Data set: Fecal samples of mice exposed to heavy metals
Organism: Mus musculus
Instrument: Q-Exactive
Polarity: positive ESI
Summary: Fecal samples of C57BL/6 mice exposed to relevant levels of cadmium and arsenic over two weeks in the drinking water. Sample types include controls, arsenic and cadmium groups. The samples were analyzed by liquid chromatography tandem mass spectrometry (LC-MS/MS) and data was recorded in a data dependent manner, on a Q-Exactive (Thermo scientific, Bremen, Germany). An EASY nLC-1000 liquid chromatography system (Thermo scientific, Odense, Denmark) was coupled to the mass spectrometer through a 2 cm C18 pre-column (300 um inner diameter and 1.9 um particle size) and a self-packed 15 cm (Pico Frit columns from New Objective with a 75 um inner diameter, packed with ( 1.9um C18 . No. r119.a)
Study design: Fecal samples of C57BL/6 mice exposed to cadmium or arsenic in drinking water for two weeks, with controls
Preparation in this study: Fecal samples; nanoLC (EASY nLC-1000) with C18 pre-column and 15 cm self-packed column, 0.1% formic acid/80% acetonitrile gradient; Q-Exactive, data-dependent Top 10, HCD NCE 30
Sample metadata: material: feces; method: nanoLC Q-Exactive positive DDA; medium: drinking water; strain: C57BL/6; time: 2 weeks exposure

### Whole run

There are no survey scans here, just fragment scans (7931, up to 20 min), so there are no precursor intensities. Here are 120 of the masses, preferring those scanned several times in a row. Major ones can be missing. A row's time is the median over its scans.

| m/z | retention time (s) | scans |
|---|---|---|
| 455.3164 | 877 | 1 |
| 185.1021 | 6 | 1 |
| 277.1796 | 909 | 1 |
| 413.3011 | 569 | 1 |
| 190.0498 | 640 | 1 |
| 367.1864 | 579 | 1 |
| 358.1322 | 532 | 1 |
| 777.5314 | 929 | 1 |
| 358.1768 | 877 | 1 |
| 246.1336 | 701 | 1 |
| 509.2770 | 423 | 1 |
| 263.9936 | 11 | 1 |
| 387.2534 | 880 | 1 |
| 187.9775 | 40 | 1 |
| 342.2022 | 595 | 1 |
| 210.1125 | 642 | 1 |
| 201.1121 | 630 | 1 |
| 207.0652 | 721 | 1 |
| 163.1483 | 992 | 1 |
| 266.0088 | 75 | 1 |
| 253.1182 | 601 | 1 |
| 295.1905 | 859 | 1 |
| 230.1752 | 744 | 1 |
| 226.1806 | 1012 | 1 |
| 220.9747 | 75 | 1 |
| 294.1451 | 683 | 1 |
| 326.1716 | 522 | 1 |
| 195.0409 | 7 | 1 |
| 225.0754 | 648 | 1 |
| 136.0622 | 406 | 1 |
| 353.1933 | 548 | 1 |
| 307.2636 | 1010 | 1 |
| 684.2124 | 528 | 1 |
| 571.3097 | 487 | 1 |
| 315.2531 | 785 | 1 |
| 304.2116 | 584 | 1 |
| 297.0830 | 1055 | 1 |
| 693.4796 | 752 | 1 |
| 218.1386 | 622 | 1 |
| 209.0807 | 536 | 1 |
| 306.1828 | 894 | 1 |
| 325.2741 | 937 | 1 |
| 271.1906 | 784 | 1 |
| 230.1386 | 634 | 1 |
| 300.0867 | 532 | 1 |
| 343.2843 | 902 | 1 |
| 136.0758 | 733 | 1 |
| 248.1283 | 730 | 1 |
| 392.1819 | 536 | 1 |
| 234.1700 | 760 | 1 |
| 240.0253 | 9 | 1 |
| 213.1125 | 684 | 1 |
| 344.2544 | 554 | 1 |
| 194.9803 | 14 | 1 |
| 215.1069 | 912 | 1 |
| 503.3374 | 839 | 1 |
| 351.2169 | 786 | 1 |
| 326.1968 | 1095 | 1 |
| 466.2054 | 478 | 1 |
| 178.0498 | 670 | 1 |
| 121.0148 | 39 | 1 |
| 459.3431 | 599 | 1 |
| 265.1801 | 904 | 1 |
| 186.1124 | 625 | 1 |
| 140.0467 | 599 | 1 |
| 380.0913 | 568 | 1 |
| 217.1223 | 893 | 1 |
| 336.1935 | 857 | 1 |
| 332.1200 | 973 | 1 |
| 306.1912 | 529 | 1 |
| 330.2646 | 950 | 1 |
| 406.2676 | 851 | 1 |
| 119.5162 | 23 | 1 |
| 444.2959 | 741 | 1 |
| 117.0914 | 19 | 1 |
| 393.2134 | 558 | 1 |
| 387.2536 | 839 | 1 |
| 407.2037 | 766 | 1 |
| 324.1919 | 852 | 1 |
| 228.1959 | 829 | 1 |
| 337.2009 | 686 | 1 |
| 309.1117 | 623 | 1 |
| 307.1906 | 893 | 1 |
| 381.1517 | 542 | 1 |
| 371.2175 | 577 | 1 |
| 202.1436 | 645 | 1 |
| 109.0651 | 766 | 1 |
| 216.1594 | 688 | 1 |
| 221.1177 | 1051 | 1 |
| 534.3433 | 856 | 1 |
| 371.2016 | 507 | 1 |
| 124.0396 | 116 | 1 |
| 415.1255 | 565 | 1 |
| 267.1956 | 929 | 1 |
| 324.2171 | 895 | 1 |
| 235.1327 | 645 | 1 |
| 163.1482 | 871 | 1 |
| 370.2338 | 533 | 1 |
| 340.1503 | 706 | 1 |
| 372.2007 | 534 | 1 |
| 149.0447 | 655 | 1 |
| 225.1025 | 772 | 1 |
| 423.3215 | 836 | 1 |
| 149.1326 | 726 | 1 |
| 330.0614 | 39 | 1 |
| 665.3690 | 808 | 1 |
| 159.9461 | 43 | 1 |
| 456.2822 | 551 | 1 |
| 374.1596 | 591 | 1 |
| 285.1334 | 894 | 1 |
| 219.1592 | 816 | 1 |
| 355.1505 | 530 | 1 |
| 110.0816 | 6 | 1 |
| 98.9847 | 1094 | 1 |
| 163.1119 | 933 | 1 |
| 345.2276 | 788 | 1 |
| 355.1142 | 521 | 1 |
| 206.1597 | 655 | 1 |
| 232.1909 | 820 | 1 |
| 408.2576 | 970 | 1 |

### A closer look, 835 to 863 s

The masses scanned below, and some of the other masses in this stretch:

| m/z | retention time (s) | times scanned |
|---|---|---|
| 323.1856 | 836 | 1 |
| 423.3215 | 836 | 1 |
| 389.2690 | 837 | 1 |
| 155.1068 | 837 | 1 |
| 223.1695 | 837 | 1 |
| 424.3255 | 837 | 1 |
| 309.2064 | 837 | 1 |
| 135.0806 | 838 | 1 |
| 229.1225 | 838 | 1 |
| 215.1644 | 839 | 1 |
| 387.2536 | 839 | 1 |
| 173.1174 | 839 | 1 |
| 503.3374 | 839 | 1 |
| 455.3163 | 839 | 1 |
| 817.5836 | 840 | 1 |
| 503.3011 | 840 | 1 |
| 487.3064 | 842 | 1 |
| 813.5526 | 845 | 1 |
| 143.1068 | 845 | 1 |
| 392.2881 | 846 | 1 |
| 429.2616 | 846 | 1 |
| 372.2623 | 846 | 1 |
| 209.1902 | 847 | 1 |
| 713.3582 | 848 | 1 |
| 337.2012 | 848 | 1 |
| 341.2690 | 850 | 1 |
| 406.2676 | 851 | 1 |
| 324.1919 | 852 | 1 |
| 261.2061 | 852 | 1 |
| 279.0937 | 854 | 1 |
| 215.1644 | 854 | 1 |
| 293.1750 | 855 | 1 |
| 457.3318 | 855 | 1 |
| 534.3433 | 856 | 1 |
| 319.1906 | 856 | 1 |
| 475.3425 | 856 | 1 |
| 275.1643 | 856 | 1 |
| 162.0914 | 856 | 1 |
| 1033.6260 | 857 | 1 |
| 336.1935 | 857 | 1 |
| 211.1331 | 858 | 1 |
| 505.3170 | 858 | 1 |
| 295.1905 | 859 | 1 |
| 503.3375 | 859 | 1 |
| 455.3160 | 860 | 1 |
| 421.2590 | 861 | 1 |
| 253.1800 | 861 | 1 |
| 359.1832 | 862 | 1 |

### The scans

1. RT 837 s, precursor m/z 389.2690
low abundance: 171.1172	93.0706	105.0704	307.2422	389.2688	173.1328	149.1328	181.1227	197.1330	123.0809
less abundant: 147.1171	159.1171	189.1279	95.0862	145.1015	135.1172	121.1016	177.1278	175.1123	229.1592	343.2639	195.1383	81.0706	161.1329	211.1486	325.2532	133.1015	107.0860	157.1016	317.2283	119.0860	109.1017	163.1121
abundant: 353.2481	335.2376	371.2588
The ion is C24H37O4+. Likely class: Steroids and steroid derivatives.
Fragment ions: 389.2688: C24H37O4+ precursor; 371.2588: C24H35O3+ loss of H2O; 353.2481: C24H33O2+ loss of 2 H2O; 343.2639: C23H35O2+ loss of CH2O2; 335.2376: C24H31O+ loss of 3 H2O; 325.2532: C23H33O+ loss of CH2O2 + H2O; 317.2283: C24H29+; 307.2422: C23H31+; 229.1592: C16H21O+; 211.1486: C16H19+; 197.1330: C15H17+; 195.1383: C12H19O2+; 189.1279: C13H17O+; 181.1227: C11H17O2+; 177.1278: C12H17O+; 175.1123: C12H15O+; 173.1328: C13H17+; 171.1172: C13H15+; 163.1121: C11H15O+; 161.1329: C12H17+; 159.1171: C12H15+; 157.1016: C12H13+; 149.1328: C11H17+; 147.1171: C11H15+; 145.1015: C11H13+; 135.1172: C10H15+; 133.1015: C10H13+; 123.0809: C8H11O+; 121.1016: C9H13+; 119.0860: C9H11+; 109.1017: C8H13+; 107.0860: C8H11+; 105.0704: C8H9+; 95.0862: C7H11+; 93.0706: C7H9+; 81.0706: C6H9+

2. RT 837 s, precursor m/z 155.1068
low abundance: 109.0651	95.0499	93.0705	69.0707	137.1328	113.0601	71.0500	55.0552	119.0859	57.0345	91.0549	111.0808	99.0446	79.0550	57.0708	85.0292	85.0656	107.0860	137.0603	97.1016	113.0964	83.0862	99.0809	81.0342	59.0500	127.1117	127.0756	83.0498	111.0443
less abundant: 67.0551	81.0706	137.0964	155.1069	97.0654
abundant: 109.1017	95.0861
The ion is C9H15O2+.
Fragment ions: 155.1069: C9H15O2+ precursor; 137.0964: C9H13O+ loss of H2O; 119.0859: C9H11+ loss of 2 H2O; 113.0601: C6H9O2+ loss of C3H6; 109.1017: C8H13+ loss of CH2O2; 109.0651: C7H9O+ loss of C2H6O; 97.0654: C6H9O+ loss of C3H6O; 95.0861: C7H11+ loss of C2H4O2; 95.0499: C6H7O+ loss of C3H8O; 93.0705: C7H9+ loss of C2H6O2; 81.0706: C6H9+ loss of C3H6O2; 71.0500: C4H7O+ loss of C5H8O; 69.0707: C5H9+ loss of C4H6O2; 67.0551: C5H7+ loss of C4H8O2; 57.0345: C3H5O+ loss of C6H10O; 55.0552: C4H7+

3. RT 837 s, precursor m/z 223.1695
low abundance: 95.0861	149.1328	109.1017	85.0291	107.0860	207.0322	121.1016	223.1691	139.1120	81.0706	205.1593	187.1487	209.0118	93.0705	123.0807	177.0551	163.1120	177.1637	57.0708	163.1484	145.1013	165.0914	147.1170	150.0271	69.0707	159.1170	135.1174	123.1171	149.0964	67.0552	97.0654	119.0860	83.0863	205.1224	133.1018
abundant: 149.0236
The ion is C14H23O2+. This scan alone may not settle the call. Much of the strong signal is not assigned to this ion.

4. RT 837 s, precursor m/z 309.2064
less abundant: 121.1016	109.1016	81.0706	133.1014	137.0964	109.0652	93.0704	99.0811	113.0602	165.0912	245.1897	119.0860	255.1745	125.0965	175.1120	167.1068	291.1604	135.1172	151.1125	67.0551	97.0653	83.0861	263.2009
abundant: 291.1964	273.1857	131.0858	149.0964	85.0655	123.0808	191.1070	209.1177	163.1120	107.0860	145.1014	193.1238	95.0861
The ion is C18H29O4+.
Fragment ions: 291.1964: C18H27O3+ loss of H2O; 273.1857: C18H25O2+ loss of 2 H2O; 263.2009: C17H27O2+ loss of CH2O2; 255.1745: C18H23O+ loss of 3 H2O; 209.1177: C12H17O3+; 193.1238: C12H17O2+; 191.1070: C12H15O2+; 175.1120: C12H15O+; 167.1068: C10H15O2+; 165.0912: C10H13O2+; 163.1120: C11H15O+; 151.1125: C10H15O+; 149.0964: C10H13O+; 145.1014: C11H13+; 137.0964: C9H13O+; 135.1172: C10H15+; 133.1014: C10H13+; 131.0858: C10H11+; 125.0965: C8H13O+; 123.0808: C8H11O+; 121.1016: C9H13+; 119.0860: C9H11+; 113.0602: C6H9O2+; 109.1016: C8H13+; 109.0652: C7H9O+; 107.0860: C8H11+; 99.0811: C6H11O+; 97.0653: C6H9O+; 95.0861: C7H11+; 93.0704: C7H9+; 85.0655: C5H9O+; 83.0861: C6H11+; 81.0706: C6H9+; 67.0551: C5H7+

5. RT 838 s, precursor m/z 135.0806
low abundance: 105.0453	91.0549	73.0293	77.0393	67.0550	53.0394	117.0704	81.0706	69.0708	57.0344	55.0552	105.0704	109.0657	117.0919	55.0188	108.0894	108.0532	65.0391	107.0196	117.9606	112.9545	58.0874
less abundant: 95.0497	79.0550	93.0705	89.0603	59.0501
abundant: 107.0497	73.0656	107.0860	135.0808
The ion is C9H11O+.
Fragment ions: 135.0808: C9H11O+ precursor; 117.0704: C9H9+ loss of H2O; 107.0860: C8H11+ loss of CO; 107.0497: C7H7O+ loss of C2H4; 95.0497: C6H7O+ loss of C3H4; 93.0705: C7H9+ loss of C2H2O; 91.0549: C7H7+ loss of C2H4O; 79.0550: C6H7+ loss of C3H4O; 77.0393: C6H5+ loss of C3H6O; 67.0550: C5H7+ loss of C4H4O; 59.0501: C3H7O+ loss of C6H4; 53.0394: C4H5+ loss of C5H6O

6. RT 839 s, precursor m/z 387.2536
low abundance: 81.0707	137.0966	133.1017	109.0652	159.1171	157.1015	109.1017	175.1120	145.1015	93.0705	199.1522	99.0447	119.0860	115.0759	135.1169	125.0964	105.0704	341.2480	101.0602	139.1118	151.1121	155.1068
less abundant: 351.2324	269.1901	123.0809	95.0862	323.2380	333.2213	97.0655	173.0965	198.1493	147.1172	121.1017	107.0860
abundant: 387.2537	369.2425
Likely formula C24H34O4 ([M+H]+, ion C24H35O4+).
Fragment ions: 387.2537: C24H35O4+ precursor; 369.2425: C24H33O3+ loss of H2O; 351.2324: C24H31O2+ loss of 2 H2O; 341.2480: C23H33O2+ loss of CH2O2; 333.2213: C24H29O+ loss of 3 H2O; 323.2380: C23H31O+ loss of CH2O2 + H2O; 269.1901: C19H25O+; 175.1120: C12H15O+; 173.0965: C12H13O+; 159.1171: C12H15+; 157.1015: C12H13+; 155.1068: C9H15O2+; 151.1121: C10H15O+; 147.1172: C11H15+; 145.1015: C11H13+; 139.1118: C9H15O+; 137.0966: C9H13O+; 135.1169: C10H15+; 133.1017: C10H13+; 125.0964: C8H13O+; 123.0809: C8H11O+; 121.1017: C9H13+; 119.0860: C9H11+; 115.0759: C6H11O2+; 109.1017: C8H13+; 109.0652: C7H9O+; 107.0860: C8H11+; 105.0704: C8H9+; 101.0602: C5H9O2+; 99.0447: C5H7O2+; 97.0655: C6H9O+; 95.0862: C7H11+; 93.0705: C7H9+; 81.0707: C6H9+
Chance of each structure for C24H34O4 [M+H]+: 0.10 CC(C=CC(=O)O)C1CCC2C3CC(O)C4=CC(=O)CCC4(C)C3CCC12C (in silico); 0.06 CC(C=CC(=O)O)C1CCC2C3C(=O)C=C4CC(O)CCC4(C)C3CCC12C (in silico); 0.84 other

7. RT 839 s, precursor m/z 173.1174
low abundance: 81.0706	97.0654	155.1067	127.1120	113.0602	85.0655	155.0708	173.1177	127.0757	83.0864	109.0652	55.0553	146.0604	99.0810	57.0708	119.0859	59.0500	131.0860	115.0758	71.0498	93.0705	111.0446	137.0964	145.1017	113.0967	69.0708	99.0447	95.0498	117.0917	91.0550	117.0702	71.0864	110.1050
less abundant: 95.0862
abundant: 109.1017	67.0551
Level 3: related to FA 9:2, with +H2O (+18.0106 Da). That gives C9H17O3+. Probably water added: a hydrated form, or a less dehydrated ion of the same compound; the site is not known. Treat the relationship as a lead only.
Fragment ions: 173.1177: C9H17O3+ precursor; 155.1067: C9H15O2+ loss of H2O; 137.0964: C9H13O+ loss of 2 H2O; 127.1120: C8H15O+ loss of CH2O2; 127.0757: C7H11O2+ loss of C2H6O; 119.0859: C9H11+ loss of 3 H2O; 117.0917: C6H13O2+ loss of C3H4O; 115.0758: C6H11O2+ loss of C3H6O; 113.0967: C7H13O+ loss of C2H4O2; 113.0602: C6H9O2+ loss of C3H8O; 109.1017: C8H13+ loss of CH2O2 + H2O; 109.0652: C7H9O+; 99.0810: C6H11O+ loss of C3H6O2; 99.0447: C5H7O2+ loss of C4H10O; 97.0654: C6H9O+ loss of C3H8O2; 95.0862: C7H11+ loss of C2H6O3; 95.0498: C6H7O+; 93.0705: C7H9+; 91.0550: C7H7+; 85.0655: C5H9O+ loss of C4H8O2; 83.0864: C6H11+ loss of C3H6O3; 81.0706: C6H9+ loss of C3H8O3; 71.0498: C4H7O+; 69.0708: C5H9+; 67.0551: C5H7+; 59.0500: C3H7O+; 57.0708: C4H9+; 55.0553: C4H7+

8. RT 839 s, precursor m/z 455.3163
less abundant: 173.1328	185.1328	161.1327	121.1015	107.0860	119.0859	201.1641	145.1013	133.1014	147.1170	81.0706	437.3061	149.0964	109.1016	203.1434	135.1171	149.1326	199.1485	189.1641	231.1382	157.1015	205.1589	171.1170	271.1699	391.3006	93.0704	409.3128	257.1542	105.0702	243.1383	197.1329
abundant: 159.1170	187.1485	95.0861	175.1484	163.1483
Level 3: related to the [M+H-H2O]+ ion of Asiatic Acid, CC1CCC2(C(=O)O)CCC3(C)C(=CCC4C5(C)CC(O)C(O)C(C)(CO)C5CCC43C)C2C1C, with -CH4 (-16.0313 Da). Ion formula C29H43O4+. Treat the relationship as a lead only.
Fragment ions: 437.3061: C29H41O3+ loss of H2O; 409.3128: C28H41O2+ loss of CH2O2; 391.3006: C28H39O+ loss of CH2O2 + H2O; 231.1382: C15H19O2+; 205.1589: C14H21O+; 203.1434: C14H19O+; 201.1641: C15H21+; 199.1485: C15H19+; 197.1329: C15H17+; 189.1641: C14H21+; 187.1485: C14H19+; 185.1328: C14H17+; 175.1484: C13H19+; 173.1328: C13H17+; 171.1170: C13H15+; 163.1483: C12H19+; 161.1327: C12H17+; 159.1170: C12H15+; 157.1015: C12H13+; 149.1326: C11H17+; 147.1170: C11H15+; 145.1013: C11H13+; 135.1171: C10H15+; 133.1014: C10H13+; 121.1015: C9H13+; 119.0859: C9H11+; 109.1016: C8H13+; 107.0860: C8H11+; 105.0702: C8H9+; 95.0861: C7H11+; 93.0704: C7H9+; 81.0706: C6H9+

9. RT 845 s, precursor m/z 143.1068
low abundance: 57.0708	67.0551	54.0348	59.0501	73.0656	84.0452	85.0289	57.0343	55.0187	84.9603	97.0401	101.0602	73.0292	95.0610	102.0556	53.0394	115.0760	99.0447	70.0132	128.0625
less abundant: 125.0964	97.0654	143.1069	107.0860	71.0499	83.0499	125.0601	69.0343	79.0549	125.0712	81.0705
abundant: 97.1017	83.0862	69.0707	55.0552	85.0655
Likely formula C8H14O2 ([M+H]+, ion C8H15O2+).
Fragment ions: 143.1069: C8H15O2+ precursor; 125.0964: C8H13O+ loss of H2O; 107.0860: C8H11+ loss of 2 H2O; 101.0602: C5H9O2+ loss of C3H6; 97.1017: C7H13+ loss of CH2O2; 97.0654: C6H9O+ loss of C2H6O; 85.0655: C5H9O+ loss of C3H6O; 85.0289: C4H5O2+ loss of C4H10; 83.0862: C6H11+ loss of C2H4O2; 83.0499: C5H7O+ loss of C3H8O; 81.0705: C6H9+ loss of C2H6O2; 79.0549: C6H7+; 73.0656: C4H9O+ loss of C4H6O; 71.0499: C4H7O+ loss of C4H8O; 69.0707: C5H9+ loss of C3H6O2; 69.0343: C4H5O+ loss of C4H10O; 67.0551: C5H7+ loss of C3H8O2; 59.0501: C3H7O+ loss of C5H8O; 57.0708: C4H9+ loss of C4H6O2; 57.0343: C3H5O+ loss of C5H10O; 55.0552: C4H7+ loss of C4H8O2; 55.0187: C3H3O+ loss of C5H12O

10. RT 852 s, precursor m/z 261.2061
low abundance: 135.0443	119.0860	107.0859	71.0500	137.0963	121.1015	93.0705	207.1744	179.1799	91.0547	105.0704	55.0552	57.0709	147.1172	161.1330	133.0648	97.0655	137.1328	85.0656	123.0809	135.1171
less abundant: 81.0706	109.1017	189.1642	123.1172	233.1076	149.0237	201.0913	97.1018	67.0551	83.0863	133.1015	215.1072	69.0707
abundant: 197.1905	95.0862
Likely formula C14H28O4 ([M+H]+, ion C14H29O4+).
Fragment ions: 207.1744: C14H23O+ loss of 3 H2O; 197.1905: C13H25O+ loss of CH2O2 + H2O; 189.1642: C14H21+; 179.1799: C13H23+; 161.1330: C12H17+; 147.1172: C11H15+; 137.1328: C10H17+; 137.0963: C9H13O+; 135.1171: C10H15+; 133.1015: C10H13+; 123.1172: C9H15+; 123.0809: C8H11O+; 121.1015: C9H13+; 119.0860: C9H11+; 109.1017: C8H13+; 107.0859: C8H11+; 105.0704: C8H9+; 97.1018: C7H13+; 97.0655: C6H9O+; 95.0862: C7H11+; 93.0705: C7H9+; 91.0547: C7H7+; 85.0656: C5H9O+; 83.0863: C6H11+; 81.0706: C6H9+; 71.0500: C4H7O+; 69.0707: C5H9+; 67.0551: C5H7+; 57.0709: C4H9+; 55.0552: C4H7+
Chance of each structure for C14H28O4 [M+H]+: 0.43 2,14-dihydroxytetradecanoic acid, O=C(O)C(O)CCCCCCCCCCCCO; 0.57 other

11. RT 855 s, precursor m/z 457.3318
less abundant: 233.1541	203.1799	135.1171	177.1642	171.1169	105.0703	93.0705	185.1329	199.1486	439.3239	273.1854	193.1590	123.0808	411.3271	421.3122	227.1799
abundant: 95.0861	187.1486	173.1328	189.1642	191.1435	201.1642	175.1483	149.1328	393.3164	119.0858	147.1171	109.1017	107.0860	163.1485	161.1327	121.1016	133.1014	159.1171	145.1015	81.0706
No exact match. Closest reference: Asiatic Acid, CC1CCC2(C(=O)O)CCC3(C)C(=CCC4C5(C)CC(O)C(O)C(C)(CO)C5CCC43C)C2C1C ([M+H-H2O]+ 471.3469), shifted by -14.0157 (-CH2). Ion formula C29H45O4+. The formula is firmer than the structure.
Fragment ions: 439.3239: C29H43O3+ loss of H2O; 421.3122: C29H41O2+ loss of 2 H2O; 411.3271: C28H43O2+ loss of CH2O2; 393.3164: C28H41O+ loss of CH2O2 + H2O; 233.1541: C15H21O2+; 203.1799: C15H23+; 201.1642: C15H21+; 199.1486: C15H19+; 191.1435: C13H19O+; 189.1642: C14H21+; 187.1486: C14H19+; 185.1329: C14H17+; 177.1642: C13H21+; 175.1483: C13H19+; 173.1328: C13H17+; 171.1169: C13H15+; 163.1485: C12H19+; 161.1327: C12H17+; 159.1171: C12H15+; 149.1328: C11H17+; 147.1171: C11H15+; 145.1015: C11H13+; 135.1171: C10H15+; 133.1014: C10H13+; 121.1016: C9H13+; 119.0858: C9H11+; 109.1017: C8H13+; 107.0860: C8H11+; 105.0703: C8H9+; 95.0861: C7H11+; 93.0705: C7H9+; 81.0706: C6H9+

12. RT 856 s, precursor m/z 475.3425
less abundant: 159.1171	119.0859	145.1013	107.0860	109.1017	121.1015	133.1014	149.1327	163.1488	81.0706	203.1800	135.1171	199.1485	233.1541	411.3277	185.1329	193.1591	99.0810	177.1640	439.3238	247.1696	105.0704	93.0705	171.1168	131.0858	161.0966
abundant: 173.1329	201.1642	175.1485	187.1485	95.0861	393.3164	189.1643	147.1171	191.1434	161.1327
Level 3: related to the [M+H]+ ion of ilexgeninA, CC1CCC2(C(=O)O)CCC3(C)C(=CCC4C5(C)CCC(O)C(C)(C(=O)O)C5CCC43C)C2C1(C)O, with -CO (-27.9949 Da). That gives C29H46O5 ([M+H]+). The formula is firmer than the structure.
Fragment ions: 439.3238: C29H43O3+ loss of 2 H2O; 411.3277: C28H43O2+ loss of CH2O2 + H2O; 393.3164: C28H41O+; 247.1696: C16H23O2+; 201.1642: C15H21+; 199.1485: C15H19+; 193.1591: C13H21O+; 191.1434: C13H19O+; 189.1643: C14H21+; 187.1485: C14H19+; 185.1329: C14H17+; 177.1640: C13H21+; 175.1485: C13H19+; 173.1329: C13H17+; 171.1168: C13H15+; 163.1488: C12H19+; 161.1327: C12H17+; 159.1171: C12H15+; 149.1327: C11H17+; 147.1171: C11H15+; 145.1013: C11H13+; 135.1171: C10H15+; 133.1014: C10H13+; 131.0858: C10H11+; 121.1015: C9H13+; 119.0859: C9H11+; 109.1017: C8H13+; 107.0860: C8H11+; 105.0704: C8H9+; 95.0861: C7H11+; 93.0705: C7H9+; 81.0706: C6H9+

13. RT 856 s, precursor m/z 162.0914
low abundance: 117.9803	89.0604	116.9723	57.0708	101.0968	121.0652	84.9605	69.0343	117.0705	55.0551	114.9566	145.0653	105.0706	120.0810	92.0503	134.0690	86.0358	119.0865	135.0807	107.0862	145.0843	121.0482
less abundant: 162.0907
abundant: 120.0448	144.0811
Likely formula C10H11NO ([M+H]+, ion C10H12NO+).
Fragment ions: 162.0907: C10H12NO+ precursor; 144.0811: C10H10N+ loss of H2O; 120.0448: C7H6NO+ loss of C3H6; 57.0708: C4H9+

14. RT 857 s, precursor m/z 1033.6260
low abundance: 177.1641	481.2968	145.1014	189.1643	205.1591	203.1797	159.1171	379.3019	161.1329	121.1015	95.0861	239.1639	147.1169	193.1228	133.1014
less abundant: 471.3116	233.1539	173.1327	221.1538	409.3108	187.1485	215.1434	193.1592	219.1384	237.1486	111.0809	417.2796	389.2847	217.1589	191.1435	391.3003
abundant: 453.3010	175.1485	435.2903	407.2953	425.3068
Ion formula probably C60H89O14+.
Fragment ions: 481.2968: C30H41O5+; 471.3116: C29H43O5+; 453.3010: C29H41O4+; 435.2903: C29H39O3+; 425.3068: C28H41O3+; 417.2796: C29H37O2+; 409.3108: C28H41O2+; 407.2953: C28H39O2+; 391.3003: C28H39O+; 389.2847: C28H37O+; 379.3019: C27H39O+; 237.1486: C14H21O3+; 233.1539: C15H21O2+; 221.1538: C14H21O2+; 219.1384: C14H19O2+; 217.1589: C15H21O+; 215.1434: C15H19O+; 205.1591: C14H21O+; 203.1797: C15H23+; 193.1592: C13H21O+; 193.1228: C12H17O2+; 191.1435: C13H19O+; 189.1643: C14H21+; 187.1485: C14H19+; 177.1641: C13H21+; 175.1485: C13H19+; 173.1327: C13H17+; 161.1329: C12H17+; 159.1171: C12H15+; 147.1169: C11H15+; 145.1014: C11H13+; 133.1014: C10H13+; 121.1015: C9H13+; 111.0809: C7H11O+; 95.0861: C7H11+

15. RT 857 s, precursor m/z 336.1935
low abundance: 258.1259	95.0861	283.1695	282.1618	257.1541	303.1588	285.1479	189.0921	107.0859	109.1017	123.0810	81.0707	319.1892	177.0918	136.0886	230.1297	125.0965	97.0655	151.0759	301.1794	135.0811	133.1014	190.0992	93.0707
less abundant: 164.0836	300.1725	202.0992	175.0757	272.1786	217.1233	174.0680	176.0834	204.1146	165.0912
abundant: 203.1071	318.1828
Likely calcium adduct ion: CaC13H32N2O5+.

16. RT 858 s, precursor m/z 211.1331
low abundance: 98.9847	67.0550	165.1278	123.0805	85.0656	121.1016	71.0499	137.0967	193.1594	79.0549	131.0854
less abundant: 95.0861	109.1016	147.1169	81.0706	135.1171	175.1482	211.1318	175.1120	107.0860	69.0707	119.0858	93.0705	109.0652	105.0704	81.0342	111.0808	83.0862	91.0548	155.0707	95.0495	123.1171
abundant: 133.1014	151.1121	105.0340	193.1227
[M+H]+ of C12H18O3, probably Jasmonic acid, CCC=CCC1C(=O)CCC1CC(=O)O.
Fragment ions: 211.1318: C12H19O3+ precursor; 193.1227: C12H17O2+ loss of H2O; 175.1120: C12H15O+ loss of 2 H2O; 165.1278: C11H17O+ loss of CH2O2; 155.0707: C8H11O3+ (piece *CC1C(=O)CCC1CC(=O)O); 151.1121: C10H15O+ (piece *C1CCC(=O)C1CC=CCC); 147.1169: C11H15+ loss of CH2O2 + H2O; 137.0967: C9H13O+ loss of C3H6O2; 135.1171: C10H15+ loss of C2H4O3; 133.1014: C10H13+ loss of C2H6O3; 131.0854: C10H11+; 123.1171: C9H15+ loss of C3H4O3; 123.0805: C8H11O+ loss of C4H8O2; 121.1016: C9H13+ loss of C3H6O3; 119.0858: C9H11+ loss of C3H8O3; 111.0808: C7H11O+; 109.1016: C8H13+; 109.0652: C7H9O+; 107.0860: C8H11+; 105.0704: C8H9+; 105.0340: C7H5O+; 95.0861: C7H11+; 95.0495: C6H7O+; 93.0705: C7H9+; 91.0548: C7H7+; 85.0656: C5H9O+; 83.0862: C6H11+; 81.0706: C6H9+; 81.0342: C5H5O+; 79.0549: C6H7+; 71.0499: C4H7O+; 69.0707: C5H9+ (piece *CC=CCC); 67.0550: C5H7+
Chance of each structure for C12H18O3 [M+H]+: 0.79 Jasmonic acid, CCC=CCC1C(=O)CCC1CC(=O)O; 0.21 other

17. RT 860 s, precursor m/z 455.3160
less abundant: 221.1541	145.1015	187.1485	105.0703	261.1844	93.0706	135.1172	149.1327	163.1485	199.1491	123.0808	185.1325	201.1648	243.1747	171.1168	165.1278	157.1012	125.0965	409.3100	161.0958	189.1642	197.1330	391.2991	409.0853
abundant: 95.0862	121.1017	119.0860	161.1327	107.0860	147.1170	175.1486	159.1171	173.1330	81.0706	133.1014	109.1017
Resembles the [M+H-H2O]+ spectrum of enoxolone (CC1(C(=O)O)CCC2(C)CCC3(C)C(=CC(=O)C4C5(C)CCC(O)C(C)(C)C5CCC43C)C2C1, m/z 453.3363); the precursor differs by +O -CH2. That gives C29H43O4+. Treat the relationship as a lead only.
Fragment ions: 409.3100: C28H41O2+ loss of CH2O2; 201.1648: C15H21+; 199.1491: C15H19+; 189.1642: C14H21+; 187.1485: C14H19+; 185.1325: C14H17+; 175.1486: C13H19+; 173.1330: C13H17+; 171.1168: C13H15+; 165.1278: C11H17O+; 163.1485: C12H19+; 161.1327: C12H17+; 161.0958: C11H13O+; 159.1171: C12H15+; 157.1012: C12H13+; 149.1327: C11H17+; 147.1170: C11H15+; 145.1015: C11H13+; 135.1172: C10H15+; 133.1014: C10H13+; 125.0965: C8H13O+; 123.0808: C8H11O+; 121.1017: C9H13+; 119.0860: C9H11+; 109.1017: C8H13+; 107.0860: C8H11+; 105.0703: C8H9+; 95.0862: C7H11+; 93.0706: C7H9+; 81.0706: C6H9+

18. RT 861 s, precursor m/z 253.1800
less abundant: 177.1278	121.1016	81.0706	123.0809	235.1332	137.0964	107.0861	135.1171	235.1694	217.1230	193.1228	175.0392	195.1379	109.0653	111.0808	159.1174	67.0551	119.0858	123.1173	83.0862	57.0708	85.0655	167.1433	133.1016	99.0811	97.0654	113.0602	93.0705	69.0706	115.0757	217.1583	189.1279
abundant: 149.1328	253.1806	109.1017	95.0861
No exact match. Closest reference: b-Caryophyllene oxide, C=C1CCC2OC2(C)CCC2C1CC2(C)C ([M+H]+ 221.1900), shifted by +31.9898 (+O2). Formula C15H24O3, [M+H]+. The formula is firmer than the structure.
Fragment ions: 253.1806: C15H25O3+ precursor; 235.1694: C15H23O2+ loss of H2O; 195.1379: C12H19O2+ loss of C3H6O; 193.1228: C12H17O2+ loss of C3H8O; 159.1174: C12H15+; 149.1328: C11H17+; 137.0964: C9H13O+; 135.1171: C10H15+; 133.1016: C10H13+; 123.1173: C9H15+; 123.0809: C8H11O+; 121.1016: C9H13+; 119.0858: C9H11+; 115.0757: C6H11O2+; 113.0602: C6H9O2+; 111.0808: C7H11O+; 109.1017: C8H13+; 109.0653: C7H9O+; 107.0861: C8H11+; 97.0654: C6H9O+; 95.0861: C7H11+; 93.0705: C7H9+; 85.0655: C5H9O+; 83.0862: C6H11+; 81.0706: C6H9+; 69.0706: C5H9+; 67.0551: C5H7+; 57.0708: C4H9+

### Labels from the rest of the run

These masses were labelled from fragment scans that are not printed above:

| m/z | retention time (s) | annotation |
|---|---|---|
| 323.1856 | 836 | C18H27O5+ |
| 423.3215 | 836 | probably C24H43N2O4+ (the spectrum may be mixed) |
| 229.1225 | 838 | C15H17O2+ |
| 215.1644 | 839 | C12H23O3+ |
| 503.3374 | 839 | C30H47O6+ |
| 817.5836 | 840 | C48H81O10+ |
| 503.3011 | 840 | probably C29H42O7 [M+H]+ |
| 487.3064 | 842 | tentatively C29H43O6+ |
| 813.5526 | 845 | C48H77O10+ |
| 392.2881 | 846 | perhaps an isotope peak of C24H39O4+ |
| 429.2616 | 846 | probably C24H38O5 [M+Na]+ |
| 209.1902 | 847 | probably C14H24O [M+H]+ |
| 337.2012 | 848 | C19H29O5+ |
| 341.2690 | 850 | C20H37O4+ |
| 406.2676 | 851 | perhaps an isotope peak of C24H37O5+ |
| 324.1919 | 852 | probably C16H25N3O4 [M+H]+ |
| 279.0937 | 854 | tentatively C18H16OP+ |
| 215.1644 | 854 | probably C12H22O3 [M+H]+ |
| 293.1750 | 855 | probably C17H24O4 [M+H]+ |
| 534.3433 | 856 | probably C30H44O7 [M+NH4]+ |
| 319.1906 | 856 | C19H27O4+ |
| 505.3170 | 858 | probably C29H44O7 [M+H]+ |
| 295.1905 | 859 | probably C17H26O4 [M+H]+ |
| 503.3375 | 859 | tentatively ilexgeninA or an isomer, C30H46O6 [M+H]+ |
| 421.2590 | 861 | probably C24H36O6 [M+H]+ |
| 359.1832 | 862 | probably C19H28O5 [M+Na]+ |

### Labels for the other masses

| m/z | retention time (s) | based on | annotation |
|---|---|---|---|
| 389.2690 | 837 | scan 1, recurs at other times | C24H37O4+ (perhaps background, or a peak's tail) |
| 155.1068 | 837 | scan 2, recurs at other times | C9H15O2+ (perhaps background, or a peak's tail) |
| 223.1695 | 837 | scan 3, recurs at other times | probably C14H23O2+ (the spectrum may be mixed) (perhaps background, or a peak's tail) |
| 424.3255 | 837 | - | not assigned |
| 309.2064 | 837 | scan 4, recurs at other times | C18H29O4+ (perhaps background, or a peak's tail) |
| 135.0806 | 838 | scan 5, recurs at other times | C9H11O+ (perhaps background, or a peak's tail) |
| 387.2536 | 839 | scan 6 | probably C24H34O4 [M+H]+ |
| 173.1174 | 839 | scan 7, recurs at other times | C9H17O3+ (perhaps background, or a peak's tail) |
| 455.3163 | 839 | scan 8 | C29H43O4+ |
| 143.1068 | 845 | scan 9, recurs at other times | probably C8H14O2 [M+H]+ (perhaps background, or a peak's tail) |
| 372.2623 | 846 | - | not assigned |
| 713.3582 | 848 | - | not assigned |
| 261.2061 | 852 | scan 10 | probably C14H28O4 [M+H]+ |
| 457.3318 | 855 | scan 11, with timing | probably [M+H-H2O]+ of the molecule that gives 475.3425 (C29H46O5) |
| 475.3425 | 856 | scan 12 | probably C29H46O5 [M+H]+ |
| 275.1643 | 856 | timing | probably [M+H-H2O]+ of the molecule that gives 293.1750 (C17H24O4) |
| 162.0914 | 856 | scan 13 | probably C10H11NO [M+H]+ |
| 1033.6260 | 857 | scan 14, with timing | probably [2M+H]+ of the molecule that gives 534.3433 (C30H44O7) |
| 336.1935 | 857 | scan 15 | probably a calcium adduct ion |
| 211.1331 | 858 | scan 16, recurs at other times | likely Jasmonic acid, C12H18O3 [M+H]+ (perhaps background, or a peak's tail) |
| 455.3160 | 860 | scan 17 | C29H43O4+ |
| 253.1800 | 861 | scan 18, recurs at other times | probably C15H24O3 [M+H]+ (perhaps background, or a peak's tail) |

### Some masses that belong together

- At 855 s, 2 masses probably come from one molecule, C17H24O4: 293.1750 [M+H]+ and 275.1643 [M+H-H2O]+.
- At 856 s, 2 masses probably come from one molecule, C30H44O7: 534.3433 [M+NH4]+ and 1033.6260 [2M+H]+.
- At 856 s, 2 masses probably come from one molecule, C29H46O5: 475.3425 [M+H]+ and 457.3318 [M+H-H2O]+.